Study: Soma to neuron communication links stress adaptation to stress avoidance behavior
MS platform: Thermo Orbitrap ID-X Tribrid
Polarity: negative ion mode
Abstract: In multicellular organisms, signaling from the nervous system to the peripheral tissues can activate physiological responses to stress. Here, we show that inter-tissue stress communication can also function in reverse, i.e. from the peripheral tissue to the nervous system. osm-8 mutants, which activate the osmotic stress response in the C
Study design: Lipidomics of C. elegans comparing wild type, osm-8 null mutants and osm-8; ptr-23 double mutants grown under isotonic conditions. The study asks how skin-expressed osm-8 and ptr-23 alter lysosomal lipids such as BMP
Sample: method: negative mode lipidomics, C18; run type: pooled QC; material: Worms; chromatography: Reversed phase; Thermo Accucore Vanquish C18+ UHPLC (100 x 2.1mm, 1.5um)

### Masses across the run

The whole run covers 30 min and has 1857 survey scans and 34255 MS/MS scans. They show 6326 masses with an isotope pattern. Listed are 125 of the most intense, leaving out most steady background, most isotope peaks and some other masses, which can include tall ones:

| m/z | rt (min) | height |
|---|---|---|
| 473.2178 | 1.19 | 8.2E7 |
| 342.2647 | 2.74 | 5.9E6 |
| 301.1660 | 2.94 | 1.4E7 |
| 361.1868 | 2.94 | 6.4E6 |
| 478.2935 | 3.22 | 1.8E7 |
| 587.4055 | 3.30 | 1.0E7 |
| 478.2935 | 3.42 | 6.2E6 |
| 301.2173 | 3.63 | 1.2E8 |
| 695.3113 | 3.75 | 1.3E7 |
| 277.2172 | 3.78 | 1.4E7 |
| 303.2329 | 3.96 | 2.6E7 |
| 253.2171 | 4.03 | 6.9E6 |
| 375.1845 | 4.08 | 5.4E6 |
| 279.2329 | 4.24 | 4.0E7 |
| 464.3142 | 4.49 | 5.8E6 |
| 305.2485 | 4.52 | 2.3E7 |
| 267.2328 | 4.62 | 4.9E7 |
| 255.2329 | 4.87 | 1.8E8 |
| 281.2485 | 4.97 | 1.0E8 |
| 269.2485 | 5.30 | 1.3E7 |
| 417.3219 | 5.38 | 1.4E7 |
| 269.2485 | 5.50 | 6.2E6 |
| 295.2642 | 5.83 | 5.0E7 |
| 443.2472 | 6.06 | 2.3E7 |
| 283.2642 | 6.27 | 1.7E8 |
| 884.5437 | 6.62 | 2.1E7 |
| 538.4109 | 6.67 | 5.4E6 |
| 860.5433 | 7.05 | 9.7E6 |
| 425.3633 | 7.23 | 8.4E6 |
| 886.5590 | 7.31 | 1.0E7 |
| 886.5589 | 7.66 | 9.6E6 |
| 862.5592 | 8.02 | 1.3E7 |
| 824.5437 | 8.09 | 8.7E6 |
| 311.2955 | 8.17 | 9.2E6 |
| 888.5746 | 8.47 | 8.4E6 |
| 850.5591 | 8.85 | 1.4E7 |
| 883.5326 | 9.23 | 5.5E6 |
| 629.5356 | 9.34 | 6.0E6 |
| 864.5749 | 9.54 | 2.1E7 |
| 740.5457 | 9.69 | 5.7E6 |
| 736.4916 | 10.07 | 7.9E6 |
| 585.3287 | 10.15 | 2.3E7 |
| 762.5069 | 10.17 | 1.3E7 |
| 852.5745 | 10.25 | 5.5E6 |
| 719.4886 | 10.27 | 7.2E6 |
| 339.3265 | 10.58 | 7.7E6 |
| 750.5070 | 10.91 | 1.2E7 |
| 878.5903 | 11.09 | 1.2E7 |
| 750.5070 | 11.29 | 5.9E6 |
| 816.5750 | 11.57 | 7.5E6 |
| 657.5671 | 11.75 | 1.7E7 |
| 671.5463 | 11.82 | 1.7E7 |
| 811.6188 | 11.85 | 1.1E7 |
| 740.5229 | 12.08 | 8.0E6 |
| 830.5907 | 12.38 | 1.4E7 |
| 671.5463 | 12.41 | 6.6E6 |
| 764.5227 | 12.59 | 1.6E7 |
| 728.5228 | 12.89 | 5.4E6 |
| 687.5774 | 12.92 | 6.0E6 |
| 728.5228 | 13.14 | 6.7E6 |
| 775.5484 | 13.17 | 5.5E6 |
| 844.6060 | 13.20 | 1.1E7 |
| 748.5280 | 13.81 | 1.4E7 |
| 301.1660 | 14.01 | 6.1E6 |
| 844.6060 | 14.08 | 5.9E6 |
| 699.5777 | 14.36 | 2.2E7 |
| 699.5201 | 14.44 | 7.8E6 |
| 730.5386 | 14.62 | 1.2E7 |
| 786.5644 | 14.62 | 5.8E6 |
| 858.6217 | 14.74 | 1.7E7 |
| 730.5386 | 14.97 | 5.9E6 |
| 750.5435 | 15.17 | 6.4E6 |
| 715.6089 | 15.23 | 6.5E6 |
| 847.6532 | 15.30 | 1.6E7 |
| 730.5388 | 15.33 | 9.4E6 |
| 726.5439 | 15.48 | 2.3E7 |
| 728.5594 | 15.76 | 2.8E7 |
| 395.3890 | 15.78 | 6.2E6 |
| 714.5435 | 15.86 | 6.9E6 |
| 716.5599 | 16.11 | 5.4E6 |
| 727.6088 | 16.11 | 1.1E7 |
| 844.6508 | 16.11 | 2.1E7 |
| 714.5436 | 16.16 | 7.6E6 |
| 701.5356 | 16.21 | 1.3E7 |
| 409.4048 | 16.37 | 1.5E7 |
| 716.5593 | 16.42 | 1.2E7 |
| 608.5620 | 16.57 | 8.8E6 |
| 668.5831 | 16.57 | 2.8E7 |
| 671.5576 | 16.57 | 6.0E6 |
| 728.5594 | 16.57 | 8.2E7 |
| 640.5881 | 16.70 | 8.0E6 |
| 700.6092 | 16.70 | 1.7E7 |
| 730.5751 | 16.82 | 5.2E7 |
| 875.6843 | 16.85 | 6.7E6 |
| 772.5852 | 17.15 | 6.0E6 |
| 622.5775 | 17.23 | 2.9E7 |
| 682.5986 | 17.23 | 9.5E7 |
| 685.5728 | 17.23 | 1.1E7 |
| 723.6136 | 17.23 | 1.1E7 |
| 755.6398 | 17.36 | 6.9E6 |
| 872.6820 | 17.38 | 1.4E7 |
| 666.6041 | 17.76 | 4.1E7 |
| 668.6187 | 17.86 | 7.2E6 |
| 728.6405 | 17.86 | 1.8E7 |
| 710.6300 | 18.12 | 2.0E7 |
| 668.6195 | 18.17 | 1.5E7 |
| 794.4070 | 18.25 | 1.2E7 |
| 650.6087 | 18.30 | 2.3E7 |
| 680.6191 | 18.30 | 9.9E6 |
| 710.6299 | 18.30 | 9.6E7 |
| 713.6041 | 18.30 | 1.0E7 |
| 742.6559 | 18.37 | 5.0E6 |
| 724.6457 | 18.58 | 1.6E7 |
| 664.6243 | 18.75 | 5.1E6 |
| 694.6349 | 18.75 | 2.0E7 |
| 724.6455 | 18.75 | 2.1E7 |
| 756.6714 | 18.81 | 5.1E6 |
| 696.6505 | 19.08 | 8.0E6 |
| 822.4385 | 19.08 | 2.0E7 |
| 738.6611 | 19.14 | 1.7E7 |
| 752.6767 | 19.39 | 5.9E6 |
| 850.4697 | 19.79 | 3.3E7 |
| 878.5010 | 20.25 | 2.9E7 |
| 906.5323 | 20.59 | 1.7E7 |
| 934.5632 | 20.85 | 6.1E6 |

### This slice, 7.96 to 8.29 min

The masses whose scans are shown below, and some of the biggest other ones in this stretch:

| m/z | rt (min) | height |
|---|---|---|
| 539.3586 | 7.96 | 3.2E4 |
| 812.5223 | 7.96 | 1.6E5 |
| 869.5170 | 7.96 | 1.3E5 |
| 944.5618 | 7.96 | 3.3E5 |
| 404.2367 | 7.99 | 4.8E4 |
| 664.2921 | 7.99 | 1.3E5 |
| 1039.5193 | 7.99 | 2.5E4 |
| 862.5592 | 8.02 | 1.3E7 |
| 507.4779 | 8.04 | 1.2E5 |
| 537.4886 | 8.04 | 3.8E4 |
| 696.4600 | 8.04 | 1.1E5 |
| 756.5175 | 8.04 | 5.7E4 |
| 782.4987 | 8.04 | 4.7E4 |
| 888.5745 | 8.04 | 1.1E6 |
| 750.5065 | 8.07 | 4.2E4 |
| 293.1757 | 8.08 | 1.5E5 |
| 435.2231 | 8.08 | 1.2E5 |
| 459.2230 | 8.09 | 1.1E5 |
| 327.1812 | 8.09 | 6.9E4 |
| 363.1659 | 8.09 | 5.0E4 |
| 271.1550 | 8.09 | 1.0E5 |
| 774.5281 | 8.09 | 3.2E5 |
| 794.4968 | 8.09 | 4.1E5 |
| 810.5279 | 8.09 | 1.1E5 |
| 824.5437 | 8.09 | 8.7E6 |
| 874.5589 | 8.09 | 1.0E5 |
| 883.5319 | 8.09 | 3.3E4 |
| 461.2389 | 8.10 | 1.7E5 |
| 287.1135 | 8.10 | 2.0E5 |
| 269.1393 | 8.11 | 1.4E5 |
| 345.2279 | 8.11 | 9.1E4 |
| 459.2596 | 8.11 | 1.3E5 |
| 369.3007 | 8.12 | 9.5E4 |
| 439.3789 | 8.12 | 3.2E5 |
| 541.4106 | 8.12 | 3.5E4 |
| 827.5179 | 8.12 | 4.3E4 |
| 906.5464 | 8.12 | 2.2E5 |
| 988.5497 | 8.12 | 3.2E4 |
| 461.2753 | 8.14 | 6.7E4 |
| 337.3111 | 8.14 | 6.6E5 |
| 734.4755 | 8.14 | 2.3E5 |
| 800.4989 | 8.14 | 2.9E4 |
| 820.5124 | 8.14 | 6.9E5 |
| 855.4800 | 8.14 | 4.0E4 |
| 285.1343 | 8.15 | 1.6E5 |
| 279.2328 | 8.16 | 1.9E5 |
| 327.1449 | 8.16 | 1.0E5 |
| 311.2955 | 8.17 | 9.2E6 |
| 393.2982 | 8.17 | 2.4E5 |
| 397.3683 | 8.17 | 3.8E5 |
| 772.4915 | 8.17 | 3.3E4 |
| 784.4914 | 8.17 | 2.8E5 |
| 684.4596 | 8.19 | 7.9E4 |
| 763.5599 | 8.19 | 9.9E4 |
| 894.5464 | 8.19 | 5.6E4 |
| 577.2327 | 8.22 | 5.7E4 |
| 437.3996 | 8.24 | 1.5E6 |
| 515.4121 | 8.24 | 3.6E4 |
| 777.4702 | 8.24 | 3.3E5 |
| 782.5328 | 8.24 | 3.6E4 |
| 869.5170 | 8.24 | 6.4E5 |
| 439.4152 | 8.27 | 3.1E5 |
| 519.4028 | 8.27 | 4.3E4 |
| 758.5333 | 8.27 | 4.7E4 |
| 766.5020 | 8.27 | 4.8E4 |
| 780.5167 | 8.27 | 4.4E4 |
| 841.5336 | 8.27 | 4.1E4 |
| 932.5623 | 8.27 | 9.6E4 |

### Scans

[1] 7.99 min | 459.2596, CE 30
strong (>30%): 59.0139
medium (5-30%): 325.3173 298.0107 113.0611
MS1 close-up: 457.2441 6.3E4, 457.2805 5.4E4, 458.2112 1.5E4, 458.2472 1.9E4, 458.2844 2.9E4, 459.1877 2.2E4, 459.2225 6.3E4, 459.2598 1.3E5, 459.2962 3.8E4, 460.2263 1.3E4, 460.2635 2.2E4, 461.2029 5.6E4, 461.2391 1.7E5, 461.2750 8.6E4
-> Tentative composition C23H39O9-.
Annotated peaks: 113.0611 = C6H9O2-; 59.0139 = C2H3O2-

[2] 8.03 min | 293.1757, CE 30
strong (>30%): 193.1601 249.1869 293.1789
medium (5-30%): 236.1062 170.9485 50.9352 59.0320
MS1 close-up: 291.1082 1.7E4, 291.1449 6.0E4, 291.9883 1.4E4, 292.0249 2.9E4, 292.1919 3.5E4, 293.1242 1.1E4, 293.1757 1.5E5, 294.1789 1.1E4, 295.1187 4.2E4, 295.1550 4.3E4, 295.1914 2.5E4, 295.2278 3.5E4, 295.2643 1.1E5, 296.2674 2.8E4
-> Tentative composition C17H25O4-.
Structure candidates for C17H26O4 [M-H]-, most likely first: CC(C(=O)O)C(=O)OC1(C(C)C)C2CC3CC(C2)CC1C3: 8%; CC(C(=O)O)C(=O)OC(C)(C)C1CC2CC1C1CCCC21: 3%; CC(C(=O)O)C(=O)OC1(C(C)C)CC2CC1C1CCCC21: 3%; not listed: 86%
Annotated peaks: 293.1789 = C17H25O4- (precursor); 249.1869 = C16H25O2- (loss of CO2); 236.1062 = C13H16O4-•; 193.1601 = C13H21O- (loss of C4H4O3)

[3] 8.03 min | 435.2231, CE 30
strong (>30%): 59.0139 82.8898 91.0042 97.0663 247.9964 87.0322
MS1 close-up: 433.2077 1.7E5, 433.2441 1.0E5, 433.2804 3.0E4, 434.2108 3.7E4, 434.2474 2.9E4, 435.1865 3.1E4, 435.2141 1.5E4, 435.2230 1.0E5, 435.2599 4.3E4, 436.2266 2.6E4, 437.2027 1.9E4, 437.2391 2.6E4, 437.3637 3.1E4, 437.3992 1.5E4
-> Composition C20H35O10-; not identified further. This scan alone may not settle the call.
Annotated peaks: 97.0663 = C6H9O-; 91.0042 = C2H3O4-; 59.0139 = C2H3O2-

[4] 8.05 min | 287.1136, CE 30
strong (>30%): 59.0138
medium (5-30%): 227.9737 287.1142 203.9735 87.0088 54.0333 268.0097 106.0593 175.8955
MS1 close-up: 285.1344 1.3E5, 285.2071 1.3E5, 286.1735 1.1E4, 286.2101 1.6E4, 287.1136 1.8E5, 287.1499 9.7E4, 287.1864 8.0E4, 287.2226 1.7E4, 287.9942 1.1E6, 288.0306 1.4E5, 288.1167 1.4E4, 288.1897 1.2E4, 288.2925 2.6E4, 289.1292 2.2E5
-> Tentative composition C13H19O7-. The spectrum may be mixed.
Annotated peaks: 287.1142 = C13H19O7- (precursor); 87.0088 = C3H3O3-; 59.0138 = C2H3O2-

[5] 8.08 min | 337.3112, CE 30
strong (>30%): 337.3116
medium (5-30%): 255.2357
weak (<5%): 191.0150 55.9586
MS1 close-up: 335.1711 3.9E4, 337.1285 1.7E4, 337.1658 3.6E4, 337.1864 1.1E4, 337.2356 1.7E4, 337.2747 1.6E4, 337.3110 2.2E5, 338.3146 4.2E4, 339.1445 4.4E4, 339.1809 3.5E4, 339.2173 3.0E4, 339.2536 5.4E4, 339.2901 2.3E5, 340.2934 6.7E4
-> Composition C22H41O2-; not identified further. This scan alone may not settle the call.

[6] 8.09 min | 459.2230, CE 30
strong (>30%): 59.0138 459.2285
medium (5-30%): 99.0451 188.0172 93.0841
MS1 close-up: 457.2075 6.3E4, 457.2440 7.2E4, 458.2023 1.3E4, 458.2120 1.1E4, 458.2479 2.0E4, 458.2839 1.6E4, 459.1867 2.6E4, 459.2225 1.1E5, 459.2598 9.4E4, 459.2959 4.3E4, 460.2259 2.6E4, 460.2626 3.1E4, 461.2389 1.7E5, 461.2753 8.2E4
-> Tentative composition C22H35O10-. The spectrum may be mixed.
Annotated peaks: 459.2285 = C22H35O10- (precursor); 99.0451 = C5H7O2-; 59.0138 = C2H3O2-

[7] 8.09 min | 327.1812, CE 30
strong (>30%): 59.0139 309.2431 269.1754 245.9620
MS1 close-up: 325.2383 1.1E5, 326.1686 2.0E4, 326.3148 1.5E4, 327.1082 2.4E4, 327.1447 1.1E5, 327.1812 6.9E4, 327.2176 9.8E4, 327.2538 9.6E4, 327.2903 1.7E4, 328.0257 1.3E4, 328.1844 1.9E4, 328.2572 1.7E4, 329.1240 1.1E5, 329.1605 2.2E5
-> Tentative composition C17H27O6-. This scan alone may not settle the call. The spectrum may be mixed.
Annotated peaks: 269.1754 = C15H25O4- (loss of C2H2O2); 59.0139 = C2H3O2-

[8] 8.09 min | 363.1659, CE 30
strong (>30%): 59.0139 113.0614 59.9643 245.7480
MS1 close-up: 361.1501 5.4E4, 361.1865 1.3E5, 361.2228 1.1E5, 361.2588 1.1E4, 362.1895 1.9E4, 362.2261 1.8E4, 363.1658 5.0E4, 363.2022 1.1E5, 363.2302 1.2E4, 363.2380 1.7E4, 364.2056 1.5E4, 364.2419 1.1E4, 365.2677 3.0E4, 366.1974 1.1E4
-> Tentative composition C16H27O9-. The spectrum may be mixed.
Annotated peaks: 113.0614 = C6H9O2-; 59.0139 = C2H3O2-

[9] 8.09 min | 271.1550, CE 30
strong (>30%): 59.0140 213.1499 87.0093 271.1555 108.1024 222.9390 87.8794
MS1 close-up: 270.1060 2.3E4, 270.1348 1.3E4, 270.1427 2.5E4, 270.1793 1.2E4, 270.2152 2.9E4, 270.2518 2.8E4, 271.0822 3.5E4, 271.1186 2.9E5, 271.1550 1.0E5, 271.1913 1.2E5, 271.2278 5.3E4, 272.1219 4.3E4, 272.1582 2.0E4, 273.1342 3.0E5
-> Tentative composition C14H23O5-. The spectrum may be mixed.
Annotated peaks: 271.1555 = C14H23O5- (precursor); 213.1499 = C12H21O3- (loss of C2H2O2); 87.0093 = C3H3O3- (loss of C11H20O2); 59.0140 = C2H3O2-

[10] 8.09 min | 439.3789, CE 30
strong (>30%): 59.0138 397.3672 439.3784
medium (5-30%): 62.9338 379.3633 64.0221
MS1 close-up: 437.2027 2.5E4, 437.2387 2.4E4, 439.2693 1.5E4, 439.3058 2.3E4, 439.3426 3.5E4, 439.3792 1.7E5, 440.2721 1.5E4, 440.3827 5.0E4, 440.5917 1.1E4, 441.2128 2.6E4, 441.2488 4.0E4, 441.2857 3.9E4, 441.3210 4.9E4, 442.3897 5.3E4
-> C27H51O4-; most likely C27H52O4 as [M-H]-. No structure assigned.

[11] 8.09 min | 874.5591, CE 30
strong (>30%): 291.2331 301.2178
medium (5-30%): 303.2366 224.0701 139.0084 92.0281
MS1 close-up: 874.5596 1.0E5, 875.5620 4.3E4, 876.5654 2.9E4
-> Tentative composition C49H81NO10P-. This scan alone may not settle the call.
Annotated peaks: 301.2178 = C20H29O2-; 291.2331 = C19H31O2-; 224.0701 = C7H15NO5P-

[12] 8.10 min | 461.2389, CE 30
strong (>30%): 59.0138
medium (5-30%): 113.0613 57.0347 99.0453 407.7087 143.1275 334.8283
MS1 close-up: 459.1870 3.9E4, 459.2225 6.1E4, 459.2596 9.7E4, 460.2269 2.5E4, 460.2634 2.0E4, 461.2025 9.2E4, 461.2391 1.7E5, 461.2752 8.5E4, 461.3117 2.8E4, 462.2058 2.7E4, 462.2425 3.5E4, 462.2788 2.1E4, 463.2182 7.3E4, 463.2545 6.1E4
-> Tentative composition C22H37O10-. The spectrum may be mixed.
Annotated peaks: 113.0613 = C6H9O2-; 99.0453 = C5H7O2-; 59.0138 = C2H3O2-; 57.0347 = C3H5O-

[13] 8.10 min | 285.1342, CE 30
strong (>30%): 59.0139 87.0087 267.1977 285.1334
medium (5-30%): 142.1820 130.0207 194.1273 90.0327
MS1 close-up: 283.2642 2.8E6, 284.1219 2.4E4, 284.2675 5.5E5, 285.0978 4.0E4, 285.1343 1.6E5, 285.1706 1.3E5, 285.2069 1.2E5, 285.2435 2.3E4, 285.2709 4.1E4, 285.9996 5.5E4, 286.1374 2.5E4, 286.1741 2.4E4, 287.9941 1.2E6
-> Tentative composition C14H21O6-. The spectrum may be mixed.
Annotated peaks: 285.1334 = C14H21O6- (precursor); 87.0087 = C3H3O3- (loss of C11H18O3); 59.0139 = C2H3O2-

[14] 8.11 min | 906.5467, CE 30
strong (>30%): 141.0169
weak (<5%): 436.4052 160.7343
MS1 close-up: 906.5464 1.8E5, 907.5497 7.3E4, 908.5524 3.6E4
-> Tentative composition C47H82NNaO12P-. Another ion of the same compound would help confirm this.
Annotated peaks: 141.0169 = C4H6NaO4-

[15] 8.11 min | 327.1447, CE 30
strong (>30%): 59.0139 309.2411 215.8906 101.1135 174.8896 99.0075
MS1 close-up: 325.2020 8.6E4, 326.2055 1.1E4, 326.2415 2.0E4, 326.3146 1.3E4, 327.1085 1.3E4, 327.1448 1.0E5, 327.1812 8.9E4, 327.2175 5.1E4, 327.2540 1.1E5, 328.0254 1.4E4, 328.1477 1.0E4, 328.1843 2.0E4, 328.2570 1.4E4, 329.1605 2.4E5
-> Tentative composition C16H23O7-. This scan alone may not settle the call. The spectrum may be mixed.

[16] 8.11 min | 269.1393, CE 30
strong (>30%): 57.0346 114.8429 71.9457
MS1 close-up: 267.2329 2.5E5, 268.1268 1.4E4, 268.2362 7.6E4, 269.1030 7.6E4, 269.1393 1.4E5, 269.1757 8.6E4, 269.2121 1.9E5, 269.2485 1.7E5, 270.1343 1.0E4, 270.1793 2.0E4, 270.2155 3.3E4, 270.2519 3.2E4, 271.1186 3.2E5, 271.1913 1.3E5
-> Composition C14H21O5-; not identified further. This scan alone may not settle the call. The spectrum may be mixed.

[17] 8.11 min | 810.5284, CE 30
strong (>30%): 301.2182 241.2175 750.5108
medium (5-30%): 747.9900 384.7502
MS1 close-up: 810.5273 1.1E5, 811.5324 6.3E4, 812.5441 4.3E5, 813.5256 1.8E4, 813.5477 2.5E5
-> phosphatidylcholine; PC 15:0_20:5; C43H76NO8P; [M+HCOO]-. Double-bond positions are not determined.
Annotated peaks: 301.2182 = C20H29O2-; 241.2175 = C15H29O2-

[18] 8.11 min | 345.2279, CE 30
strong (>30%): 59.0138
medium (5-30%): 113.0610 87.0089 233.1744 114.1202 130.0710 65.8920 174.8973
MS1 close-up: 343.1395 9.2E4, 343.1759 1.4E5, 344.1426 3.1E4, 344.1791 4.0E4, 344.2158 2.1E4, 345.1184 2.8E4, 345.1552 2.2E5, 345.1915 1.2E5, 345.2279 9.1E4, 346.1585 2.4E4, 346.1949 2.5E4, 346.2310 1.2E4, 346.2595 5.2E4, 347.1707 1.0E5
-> Tentative composition C18H33O6-. The spectrum may be mixed.
Annotated peaks: 113.0610 = C6H9O2-; 87.0089 = C3H3O3-; 59.0138 = C2H3O2-

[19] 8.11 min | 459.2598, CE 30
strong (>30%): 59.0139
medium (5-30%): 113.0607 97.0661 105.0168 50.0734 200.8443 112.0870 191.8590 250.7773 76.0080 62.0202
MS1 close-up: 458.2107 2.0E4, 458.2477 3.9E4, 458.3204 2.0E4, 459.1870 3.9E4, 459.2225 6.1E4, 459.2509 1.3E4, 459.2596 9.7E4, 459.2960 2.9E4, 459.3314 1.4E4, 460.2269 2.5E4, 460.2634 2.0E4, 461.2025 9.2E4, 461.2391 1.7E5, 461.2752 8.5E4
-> Tentative composition C23H39O9-. This scan alone may not settle the call. The spectrum may be mixed.
Annotated peaks: 113.0607 = C6H9O2-; 97.0661 = C6H9O-; 59.0139 = C2H3O2-

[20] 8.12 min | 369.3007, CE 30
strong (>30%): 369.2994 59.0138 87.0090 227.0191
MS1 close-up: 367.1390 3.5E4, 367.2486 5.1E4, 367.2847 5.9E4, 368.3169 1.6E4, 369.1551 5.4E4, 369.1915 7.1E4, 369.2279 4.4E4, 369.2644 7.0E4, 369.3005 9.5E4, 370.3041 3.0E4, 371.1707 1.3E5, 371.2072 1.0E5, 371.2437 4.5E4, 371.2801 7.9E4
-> C22H41O4-; most likely C22H42O4 as [M-H]-. No structure assigned. The spectrum may be mixed.
Annotated peaks: 369.2994 = C22H41O4- (precursor); 87.0090 = C3H3O3-; 59.0138 = C2H3O2-

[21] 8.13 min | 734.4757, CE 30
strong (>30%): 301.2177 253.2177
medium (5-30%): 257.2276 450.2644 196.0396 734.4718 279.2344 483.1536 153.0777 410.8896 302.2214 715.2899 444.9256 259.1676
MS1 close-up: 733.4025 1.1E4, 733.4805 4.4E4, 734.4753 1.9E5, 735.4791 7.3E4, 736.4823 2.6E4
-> C41H69NO8P-; most likely C41H70NO8P as [M-H]-. No structure assigned.
Annotated peaks: 734.4718 = C41H69NO8P- (precursor); 301.2177 = C20H29O2-; 257.2276 = C19H29-; 253.2177 = C16H29O2-; 153.0777 = C5H13O5-

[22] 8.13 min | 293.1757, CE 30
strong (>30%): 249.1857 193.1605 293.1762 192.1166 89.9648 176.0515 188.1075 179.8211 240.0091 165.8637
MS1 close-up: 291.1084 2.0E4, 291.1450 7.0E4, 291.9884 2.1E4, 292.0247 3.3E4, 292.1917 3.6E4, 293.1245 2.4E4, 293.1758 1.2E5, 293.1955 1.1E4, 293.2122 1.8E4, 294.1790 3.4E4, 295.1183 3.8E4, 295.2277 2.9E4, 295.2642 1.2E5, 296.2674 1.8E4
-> Tentative composition C17H25O4-.

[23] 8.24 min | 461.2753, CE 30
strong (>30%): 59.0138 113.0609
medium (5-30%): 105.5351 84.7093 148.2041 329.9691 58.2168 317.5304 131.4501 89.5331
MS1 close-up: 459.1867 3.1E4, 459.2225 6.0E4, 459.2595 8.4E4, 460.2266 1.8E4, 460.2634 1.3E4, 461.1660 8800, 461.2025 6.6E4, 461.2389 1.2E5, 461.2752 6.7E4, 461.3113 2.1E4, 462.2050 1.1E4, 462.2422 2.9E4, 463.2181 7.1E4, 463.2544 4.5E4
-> Tentative composition C23H41O9-. Another ion of the same compound would help confirm this. Much of the strong signal is not assigned to this ion. The spectrum may be mixed.

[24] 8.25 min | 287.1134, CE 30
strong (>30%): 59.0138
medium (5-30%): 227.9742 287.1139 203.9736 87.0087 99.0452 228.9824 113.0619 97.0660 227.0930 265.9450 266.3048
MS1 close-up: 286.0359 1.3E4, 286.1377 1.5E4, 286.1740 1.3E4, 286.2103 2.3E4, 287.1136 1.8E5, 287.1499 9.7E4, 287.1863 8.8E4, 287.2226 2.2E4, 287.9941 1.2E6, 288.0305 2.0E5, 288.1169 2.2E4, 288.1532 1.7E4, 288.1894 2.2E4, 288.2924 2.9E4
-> Tentative composition C13H19O7-. The spectrum may be mixed.
Annotated peaks: 287.1139 = C13H19O7- (precursor); 227.0930 = C11H15O5- (loss of C2H4O2); 99.0452 = C5H7O2- (loss of C8H12O5); 97.0660 = C6H9O- (loss of C7H10O6); 87.0087 = C3H3O3-; 59.0138 = C2H3O2-

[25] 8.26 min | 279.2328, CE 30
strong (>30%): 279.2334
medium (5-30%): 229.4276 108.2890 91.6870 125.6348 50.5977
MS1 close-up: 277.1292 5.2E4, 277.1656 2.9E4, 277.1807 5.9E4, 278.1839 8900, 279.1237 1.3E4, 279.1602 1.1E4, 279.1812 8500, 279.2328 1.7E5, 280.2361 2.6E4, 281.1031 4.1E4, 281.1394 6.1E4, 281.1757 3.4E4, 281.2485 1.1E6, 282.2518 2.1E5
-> Composition C18H31O2-; not identified further. Possibly formed in the source.

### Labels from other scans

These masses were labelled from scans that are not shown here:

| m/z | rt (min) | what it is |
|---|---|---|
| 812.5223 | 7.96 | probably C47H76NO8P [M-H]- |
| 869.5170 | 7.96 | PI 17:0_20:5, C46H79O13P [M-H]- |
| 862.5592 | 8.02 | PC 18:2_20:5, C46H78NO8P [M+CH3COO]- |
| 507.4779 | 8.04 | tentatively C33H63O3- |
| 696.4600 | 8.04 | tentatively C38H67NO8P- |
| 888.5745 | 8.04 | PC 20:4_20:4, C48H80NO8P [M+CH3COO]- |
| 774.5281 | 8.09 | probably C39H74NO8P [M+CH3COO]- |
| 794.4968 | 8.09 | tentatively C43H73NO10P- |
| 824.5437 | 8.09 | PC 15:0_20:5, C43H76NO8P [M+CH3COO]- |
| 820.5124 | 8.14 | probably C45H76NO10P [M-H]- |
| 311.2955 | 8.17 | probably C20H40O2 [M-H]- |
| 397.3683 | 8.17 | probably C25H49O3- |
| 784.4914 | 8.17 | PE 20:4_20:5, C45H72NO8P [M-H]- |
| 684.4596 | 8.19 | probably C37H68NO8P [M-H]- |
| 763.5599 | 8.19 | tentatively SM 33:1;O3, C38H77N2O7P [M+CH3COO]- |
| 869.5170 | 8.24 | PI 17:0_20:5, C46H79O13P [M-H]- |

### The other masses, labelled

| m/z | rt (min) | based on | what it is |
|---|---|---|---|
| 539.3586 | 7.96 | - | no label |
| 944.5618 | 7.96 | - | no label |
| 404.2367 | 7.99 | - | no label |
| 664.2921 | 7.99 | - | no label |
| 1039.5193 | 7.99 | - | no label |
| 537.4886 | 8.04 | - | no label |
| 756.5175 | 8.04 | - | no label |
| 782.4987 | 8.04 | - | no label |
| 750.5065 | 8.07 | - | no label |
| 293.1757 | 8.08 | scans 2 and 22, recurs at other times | tentatively C17H25O4- (perhaps background, or a peak's tail) |
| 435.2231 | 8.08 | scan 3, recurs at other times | probably C20H35O10- (perhaps background, or a peak's tail) |
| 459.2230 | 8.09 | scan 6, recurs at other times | tentatively C22H35O10- (the spectrum may be mixed) (perhaps background, or a peak's tail) |
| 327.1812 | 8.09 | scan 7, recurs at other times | tentatively C17H27O6- (the spectrum may be mixed) (perhaps background, or a peak's tail) |
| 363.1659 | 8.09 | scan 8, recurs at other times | tentatively C16H27O9- (the spectrum may be mixed) (perhaps background, or a peak's tail) |
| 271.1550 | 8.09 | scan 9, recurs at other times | tentatively C14H23O5- (the spectrum may be mixed) (perhaps background, or a peak's tail) |
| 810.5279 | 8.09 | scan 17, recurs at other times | PC 15:0_20:5, C43H76NO8P [M+HCOO]- (perhaps background, or a peak's tail) |
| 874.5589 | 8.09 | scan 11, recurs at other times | tentatively C49H81NO10P- (perhaps background, or a peak's tail) |
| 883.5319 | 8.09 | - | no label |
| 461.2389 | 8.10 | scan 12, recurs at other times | tentatively C22H37O10- (the spectrum may be mixed) (perhaps background, or a peak's tail) |
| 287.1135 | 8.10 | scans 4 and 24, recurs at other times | tentatively C13H19O7- (the spectrum may be mixed) (perhaps background, or a peak's tail) |
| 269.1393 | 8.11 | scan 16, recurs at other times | probably C14H21O5- (the spectrum may be mixed) (perhaps background, or a peak's tail) |
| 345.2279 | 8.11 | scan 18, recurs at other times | tentatively C18H33O6- (the spectrum may be mixed) (perhaps background, or a peak's tail) |
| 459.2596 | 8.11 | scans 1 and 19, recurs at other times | tentatively C23H39O9- (perhaps background, or a peak's tail) |
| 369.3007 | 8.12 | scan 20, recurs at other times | probably C22H42O4 [M-H]- (the spectrum may be mixed) (perhaps background, or a peak's tail) |
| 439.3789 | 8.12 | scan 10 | probably C27H52O4 [M-H]- |
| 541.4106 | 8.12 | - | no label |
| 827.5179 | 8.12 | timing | probably [M+NO3]- of the molecule that gives 824.5437 (PC 15:0_20:5) |
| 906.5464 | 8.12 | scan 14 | tentatively C47H82NNaO12P- |
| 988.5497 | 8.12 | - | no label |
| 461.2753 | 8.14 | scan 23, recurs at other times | tentatively C23H41O9- (the spectrum may be mixed) (perhaps background, or a peak's tail) |
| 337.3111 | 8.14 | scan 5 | probably C22H41O2- |
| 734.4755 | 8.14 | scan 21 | probably C41H70NO8P [M-H]- |
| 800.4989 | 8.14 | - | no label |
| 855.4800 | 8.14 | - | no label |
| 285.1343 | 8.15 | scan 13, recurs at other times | tentatively C14H21O6- (the spectrum may be mixed) (perhaps background, or a peak's tail) |
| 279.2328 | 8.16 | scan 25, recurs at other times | probably C18H31O2- (perhaps background, or a peak's tail) |
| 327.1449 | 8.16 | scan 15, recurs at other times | tentatively C16H23O7- (the spectrum may be mixed) (perhaps background, or a peak's tail) |
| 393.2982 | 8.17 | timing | probably [M-H+CH3COONa]- of the molecule that gives 311.2955 (C20H40O2) |
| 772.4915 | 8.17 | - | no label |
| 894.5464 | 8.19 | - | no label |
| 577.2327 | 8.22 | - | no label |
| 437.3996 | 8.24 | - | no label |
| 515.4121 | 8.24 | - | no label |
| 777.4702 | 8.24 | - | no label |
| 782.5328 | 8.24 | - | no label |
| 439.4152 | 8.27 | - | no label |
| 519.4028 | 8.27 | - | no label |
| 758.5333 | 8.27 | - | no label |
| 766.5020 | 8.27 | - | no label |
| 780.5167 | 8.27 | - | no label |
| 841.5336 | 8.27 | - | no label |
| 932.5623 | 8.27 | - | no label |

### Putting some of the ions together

- At 8.09 min, 2 masses probably come from one molecule, PC 15:0_20:5 (C43H76NO8P): 824.5437 [M+CH3COO]- and 827.5179 [M+NO3]-.
- At 8.17 min, 2 masses probably come from one molecule, C20H40O2: 311.2955 [M-H]- and 393.2982 [M-H+CH3COONa]-.